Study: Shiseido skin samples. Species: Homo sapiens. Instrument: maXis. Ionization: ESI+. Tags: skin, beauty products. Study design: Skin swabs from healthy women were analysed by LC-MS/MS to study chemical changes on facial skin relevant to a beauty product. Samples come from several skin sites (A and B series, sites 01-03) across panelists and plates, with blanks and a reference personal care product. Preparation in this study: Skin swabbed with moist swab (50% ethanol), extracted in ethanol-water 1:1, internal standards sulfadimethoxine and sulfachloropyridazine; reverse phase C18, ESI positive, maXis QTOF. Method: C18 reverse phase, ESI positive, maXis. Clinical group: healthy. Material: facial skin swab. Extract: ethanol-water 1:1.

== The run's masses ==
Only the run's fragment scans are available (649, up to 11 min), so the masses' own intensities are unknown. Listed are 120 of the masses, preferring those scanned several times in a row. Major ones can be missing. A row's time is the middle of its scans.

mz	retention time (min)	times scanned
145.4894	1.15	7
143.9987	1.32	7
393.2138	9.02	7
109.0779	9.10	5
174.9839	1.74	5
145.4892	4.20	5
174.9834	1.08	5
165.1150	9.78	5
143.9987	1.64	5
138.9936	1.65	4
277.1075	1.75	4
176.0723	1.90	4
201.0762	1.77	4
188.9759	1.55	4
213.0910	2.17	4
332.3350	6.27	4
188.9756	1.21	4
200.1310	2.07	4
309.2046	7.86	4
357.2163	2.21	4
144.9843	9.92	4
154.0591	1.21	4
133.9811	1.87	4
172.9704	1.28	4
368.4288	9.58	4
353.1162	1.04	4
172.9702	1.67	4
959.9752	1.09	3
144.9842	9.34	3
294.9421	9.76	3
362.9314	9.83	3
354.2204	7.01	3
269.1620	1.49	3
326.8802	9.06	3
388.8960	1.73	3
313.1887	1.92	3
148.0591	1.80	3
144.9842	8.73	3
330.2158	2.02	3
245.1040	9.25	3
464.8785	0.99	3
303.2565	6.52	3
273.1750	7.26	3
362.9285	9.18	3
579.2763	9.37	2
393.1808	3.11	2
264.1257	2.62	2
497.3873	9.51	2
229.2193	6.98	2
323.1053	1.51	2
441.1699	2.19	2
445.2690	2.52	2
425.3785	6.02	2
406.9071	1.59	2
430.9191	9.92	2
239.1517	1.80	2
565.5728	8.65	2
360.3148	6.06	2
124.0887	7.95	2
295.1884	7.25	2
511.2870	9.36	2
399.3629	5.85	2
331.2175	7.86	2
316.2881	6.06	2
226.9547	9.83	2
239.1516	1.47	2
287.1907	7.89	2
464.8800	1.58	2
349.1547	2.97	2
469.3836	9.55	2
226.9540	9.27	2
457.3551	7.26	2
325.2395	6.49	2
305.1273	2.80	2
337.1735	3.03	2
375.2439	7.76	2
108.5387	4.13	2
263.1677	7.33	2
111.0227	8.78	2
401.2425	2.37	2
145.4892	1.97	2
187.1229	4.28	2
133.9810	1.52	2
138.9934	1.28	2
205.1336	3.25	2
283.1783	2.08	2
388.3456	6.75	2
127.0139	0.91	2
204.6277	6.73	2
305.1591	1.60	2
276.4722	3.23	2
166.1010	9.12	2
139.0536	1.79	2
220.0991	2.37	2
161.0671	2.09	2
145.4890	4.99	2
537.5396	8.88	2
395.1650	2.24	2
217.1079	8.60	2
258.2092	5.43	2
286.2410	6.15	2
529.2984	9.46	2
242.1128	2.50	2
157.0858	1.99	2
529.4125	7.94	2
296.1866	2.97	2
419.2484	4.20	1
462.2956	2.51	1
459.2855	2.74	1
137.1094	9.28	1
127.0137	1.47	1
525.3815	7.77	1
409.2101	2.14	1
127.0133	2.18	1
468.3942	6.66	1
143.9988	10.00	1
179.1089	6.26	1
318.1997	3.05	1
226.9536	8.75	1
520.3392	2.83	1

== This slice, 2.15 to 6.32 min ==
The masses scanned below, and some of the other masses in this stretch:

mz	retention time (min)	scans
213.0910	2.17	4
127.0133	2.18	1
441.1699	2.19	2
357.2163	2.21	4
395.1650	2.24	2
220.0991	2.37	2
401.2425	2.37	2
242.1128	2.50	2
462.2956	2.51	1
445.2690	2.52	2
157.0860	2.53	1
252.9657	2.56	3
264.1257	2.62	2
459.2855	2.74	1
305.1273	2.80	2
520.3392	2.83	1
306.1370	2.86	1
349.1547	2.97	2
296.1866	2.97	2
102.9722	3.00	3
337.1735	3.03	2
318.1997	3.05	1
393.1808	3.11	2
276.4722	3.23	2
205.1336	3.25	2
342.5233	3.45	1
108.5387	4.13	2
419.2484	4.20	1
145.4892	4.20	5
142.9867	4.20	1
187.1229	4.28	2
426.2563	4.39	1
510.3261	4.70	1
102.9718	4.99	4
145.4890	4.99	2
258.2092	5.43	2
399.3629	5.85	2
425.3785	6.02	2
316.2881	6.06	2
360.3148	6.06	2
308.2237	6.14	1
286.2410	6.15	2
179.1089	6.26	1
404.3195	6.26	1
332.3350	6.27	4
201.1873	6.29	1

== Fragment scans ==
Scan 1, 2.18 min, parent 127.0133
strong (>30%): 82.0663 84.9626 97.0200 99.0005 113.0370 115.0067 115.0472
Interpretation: Likely inorganic or metal-containing ion. A better scan would help confirm this.

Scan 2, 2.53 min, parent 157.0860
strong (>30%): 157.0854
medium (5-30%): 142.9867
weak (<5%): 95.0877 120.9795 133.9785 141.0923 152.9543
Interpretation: Likely inorganic or metal-containing ion.

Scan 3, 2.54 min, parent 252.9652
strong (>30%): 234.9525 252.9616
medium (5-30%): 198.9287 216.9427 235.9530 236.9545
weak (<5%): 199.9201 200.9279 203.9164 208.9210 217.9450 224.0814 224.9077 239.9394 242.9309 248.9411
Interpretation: Likely inorganic or metal-containing ion.

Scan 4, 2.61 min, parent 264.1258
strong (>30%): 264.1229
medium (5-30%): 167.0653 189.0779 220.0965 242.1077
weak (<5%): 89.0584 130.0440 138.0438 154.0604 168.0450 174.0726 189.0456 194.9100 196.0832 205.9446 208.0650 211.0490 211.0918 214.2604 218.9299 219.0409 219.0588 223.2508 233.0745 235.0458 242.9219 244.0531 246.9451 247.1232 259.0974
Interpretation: Losses from the precursor: C4H8 to 208.0650.

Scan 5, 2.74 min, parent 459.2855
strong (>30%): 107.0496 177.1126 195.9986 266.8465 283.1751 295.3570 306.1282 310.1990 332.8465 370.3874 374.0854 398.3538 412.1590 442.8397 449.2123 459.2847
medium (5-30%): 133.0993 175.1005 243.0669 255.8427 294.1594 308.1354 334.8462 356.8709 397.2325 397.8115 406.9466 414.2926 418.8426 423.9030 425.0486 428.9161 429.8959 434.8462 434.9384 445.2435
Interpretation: Ion formula probably C20H43O11+. A better scan would help confirm this. Much of the strong signal is not assigned to this ion.

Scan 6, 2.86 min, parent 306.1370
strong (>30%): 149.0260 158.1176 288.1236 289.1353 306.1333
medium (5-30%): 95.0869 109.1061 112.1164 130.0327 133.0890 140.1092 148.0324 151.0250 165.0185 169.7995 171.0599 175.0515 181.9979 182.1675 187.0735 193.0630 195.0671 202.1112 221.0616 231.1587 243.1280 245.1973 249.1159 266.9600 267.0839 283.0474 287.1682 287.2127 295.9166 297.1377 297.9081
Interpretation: Ranked ion formulas (unconfirmed): C13H24NO5S+ 0.63. Top candidate: [M+H]+ of C13H23NO5S. Under C13H24NO5S+: peaks explained: 288.1236 C13H22NO4S+, 249.1159 C11H21O4S+, 231.1587 C12H23O4+, 221.0616 C12H13O2S+, 187.0735 C12H11O2+, 165.0185 C8H5O4+, 158.1176 C8H16NO2+, 149.0260 C5H9O3S+, 130.0327 C5H8NOS+, 95.0869 C7H11+.

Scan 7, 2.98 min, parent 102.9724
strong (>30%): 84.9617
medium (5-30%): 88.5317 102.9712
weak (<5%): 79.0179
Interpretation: Likely inorganic or metal-containing ion. A better scan would help confirm this.

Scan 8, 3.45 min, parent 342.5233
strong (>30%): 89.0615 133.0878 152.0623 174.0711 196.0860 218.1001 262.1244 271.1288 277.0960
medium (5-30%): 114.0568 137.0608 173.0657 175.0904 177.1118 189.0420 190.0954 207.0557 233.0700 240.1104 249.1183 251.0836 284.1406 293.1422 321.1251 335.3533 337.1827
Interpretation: Not annotated.

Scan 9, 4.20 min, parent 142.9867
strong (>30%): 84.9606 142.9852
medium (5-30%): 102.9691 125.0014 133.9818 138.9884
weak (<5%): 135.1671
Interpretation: Likely inorganic or metal-containing ion.

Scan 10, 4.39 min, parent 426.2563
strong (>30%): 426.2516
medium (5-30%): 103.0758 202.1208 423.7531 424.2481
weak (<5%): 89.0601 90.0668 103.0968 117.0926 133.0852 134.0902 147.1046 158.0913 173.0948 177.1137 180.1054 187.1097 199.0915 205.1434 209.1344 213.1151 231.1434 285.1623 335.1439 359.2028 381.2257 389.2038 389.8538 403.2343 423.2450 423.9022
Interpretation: No annotation.

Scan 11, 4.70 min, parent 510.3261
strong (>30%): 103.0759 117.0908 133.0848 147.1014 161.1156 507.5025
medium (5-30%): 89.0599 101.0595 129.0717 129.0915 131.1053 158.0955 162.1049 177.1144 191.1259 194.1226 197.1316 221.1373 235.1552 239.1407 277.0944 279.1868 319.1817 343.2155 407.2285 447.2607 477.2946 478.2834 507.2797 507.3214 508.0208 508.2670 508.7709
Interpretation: Ranked ion formulas (unconfirmed): C24H48NO10+ 0.10.

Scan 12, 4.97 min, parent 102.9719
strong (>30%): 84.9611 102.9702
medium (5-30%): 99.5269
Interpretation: Likely inorganic or metal-containing ion. A better scan would help confirm this.

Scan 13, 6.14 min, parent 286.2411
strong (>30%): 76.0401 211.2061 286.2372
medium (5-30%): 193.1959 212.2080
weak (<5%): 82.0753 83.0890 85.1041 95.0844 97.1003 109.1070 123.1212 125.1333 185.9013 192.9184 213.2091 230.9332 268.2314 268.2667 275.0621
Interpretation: [M+H]+ of C16H31NO3; probably Gly-C14:0, CCCCCCCCCCCCCC(=O)NCC(=O)O or a near isomer. Class: Carboxylic acids and derivatives.
Peak assignments: 286.2372 C16H32NO3+ (precursor); 211.2061 C14H27O+ loss of C2H5NO2; 193.1959 C14H25+ loss of C2H7NO3; 95.0844 C7H11+; 76.0401 C2H6NO2+

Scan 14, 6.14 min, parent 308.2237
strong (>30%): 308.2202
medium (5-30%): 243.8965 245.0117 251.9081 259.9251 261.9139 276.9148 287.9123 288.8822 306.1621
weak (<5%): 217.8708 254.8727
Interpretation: Appears at about the same time as scan 13, and together they fit one molecule, C16H31NO3, as [M+H]+ there and [M+Na]+ here. That would make the ion C16H31NNaO3+.

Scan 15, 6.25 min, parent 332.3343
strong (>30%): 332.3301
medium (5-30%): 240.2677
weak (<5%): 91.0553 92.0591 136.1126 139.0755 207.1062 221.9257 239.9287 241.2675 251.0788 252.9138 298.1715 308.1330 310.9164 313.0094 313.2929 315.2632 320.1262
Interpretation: [M]+ of C23H42N: Benzyl-dimethyl-tetradecylammonium, CCCCCCCCCCCCCC[N+](C)(C)Cc1ccccc1, or an isomer much like it. Class: Benzene and substituted derivatives. A better scan would help confirm this.
Chance of each structure: Benzyl-dimethyl-tetradecylammonium, CCCCCCCCCCCCCC[N+](C)(C)Cc1ccccc1 as [M]+ 42%; Piptamine(antibiotic), CCCCCCCCCCCCCCCN(C)Cc1ccccc1 as [M+H]+ 4%; N-benzylhexadecan-1-amine, CCCCCCCCCCCCCCCCNCc1ccccc1 as [M+H]+ 3%; something else 51%
Peak assignments: 332.3301 C23H42N+ (precursor); 240.2677 C16H34N+ loss of C7H8; 136.1126 C9H14N+; 91.0553 C7H7+

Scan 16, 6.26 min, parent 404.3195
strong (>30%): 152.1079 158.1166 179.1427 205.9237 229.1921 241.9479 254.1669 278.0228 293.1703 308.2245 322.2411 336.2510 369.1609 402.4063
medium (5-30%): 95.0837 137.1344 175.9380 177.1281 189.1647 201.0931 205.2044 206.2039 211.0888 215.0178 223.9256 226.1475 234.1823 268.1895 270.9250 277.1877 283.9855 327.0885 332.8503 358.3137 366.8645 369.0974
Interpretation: Ion formula probably C25H42NO3+. A better scan would help confirm this.

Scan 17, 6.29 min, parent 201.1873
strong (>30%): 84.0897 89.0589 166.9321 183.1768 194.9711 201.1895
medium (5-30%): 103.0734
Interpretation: Ion formula probably C12H25O2+. A better scan would help confirm this.

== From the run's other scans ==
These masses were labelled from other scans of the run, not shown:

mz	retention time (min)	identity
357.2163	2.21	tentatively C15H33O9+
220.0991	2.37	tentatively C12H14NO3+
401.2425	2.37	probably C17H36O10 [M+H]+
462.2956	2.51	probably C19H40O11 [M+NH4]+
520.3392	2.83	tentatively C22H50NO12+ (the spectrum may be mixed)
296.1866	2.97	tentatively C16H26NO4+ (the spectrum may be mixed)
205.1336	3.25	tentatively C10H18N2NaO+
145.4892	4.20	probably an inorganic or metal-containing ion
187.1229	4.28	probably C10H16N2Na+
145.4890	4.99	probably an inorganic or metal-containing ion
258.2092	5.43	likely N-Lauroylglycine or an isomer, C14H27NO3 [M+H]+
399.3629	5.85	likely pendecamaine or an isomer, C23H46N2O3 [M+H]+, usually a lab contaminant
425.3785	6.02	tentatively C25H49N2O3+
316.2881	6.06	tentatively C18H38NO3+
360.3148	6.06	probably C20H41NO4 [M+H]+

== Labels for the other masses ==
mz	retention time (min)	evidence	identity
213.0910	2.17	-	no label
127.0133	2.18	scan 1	probably an inorganic or metal-containing ion
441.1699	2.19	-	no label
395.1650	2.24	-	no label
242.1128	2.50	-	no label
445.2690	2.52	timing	probably [M+H]+ of the molecule that gives 462.2956 (C19H40O11)
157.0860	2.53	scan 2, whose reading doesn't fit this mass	no label
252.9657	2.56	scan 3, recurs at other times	probably an inorganic or metal-containing ion (perhaps background, or a peak's tail)
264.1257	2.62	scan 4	no label
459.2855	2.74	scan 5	tentatively C20H43O11+ (the spectrum may be mixed)
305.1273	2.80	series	probably a PEG-type polymer or detergent, in a series with steps of C2H4O
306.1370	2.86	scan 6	no label
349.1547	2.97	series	probably a PEG-type polymer or detergent, in a series with steps of C2H4O
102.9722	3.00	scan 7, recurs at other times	probably an inorganic or metal-containing ion (perhaps background, or a peak's tail)
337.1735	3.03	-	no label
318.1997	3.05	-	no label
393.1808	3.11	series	probably a PEG-type polymer or detergent, in a series with steps of C2H4O
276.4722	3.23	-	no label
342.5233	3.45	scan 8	no label
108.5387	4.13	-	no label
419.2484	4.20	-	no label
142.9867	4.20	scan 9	probably an inorganic or metal-containing ion
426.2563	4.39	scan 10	no label
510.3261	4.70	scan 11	no label
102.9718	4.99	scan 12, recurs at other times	probably an inorganic or metal-containing ion (perhaps background, or a peak's tail)
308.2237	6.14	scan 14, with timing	probably [M+Na]+ of the molecule that gives 286.2410 (likely Gly-C14:0 or an isomer)
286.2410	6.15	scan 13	likely Gly-C14:0 or an isomer, C16H31NO3 [M+H]+
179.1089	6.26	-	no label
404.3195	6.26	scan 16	tentatively C25H42NO3+
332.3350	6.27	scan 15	likely Benzyl-dimethyl-tetradecylammonium or an isomer, C23H42N [M]+, usually a lab contaminant
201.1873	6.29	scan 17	tentatively C12H25O2+

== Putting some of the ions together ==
- At 2.51 min, 2 masses probably come from one molecule, C19H40O11: 462.2956 [M+NH4]+ and 445.2690 [M+H]+.
- At 6.15 min, 2 masses probably come from one molecule, likely Gly-C14:0 or an isomer (C16H31NO3): 286.2410 [M+H]+ and 308.2237 [M+Na]+.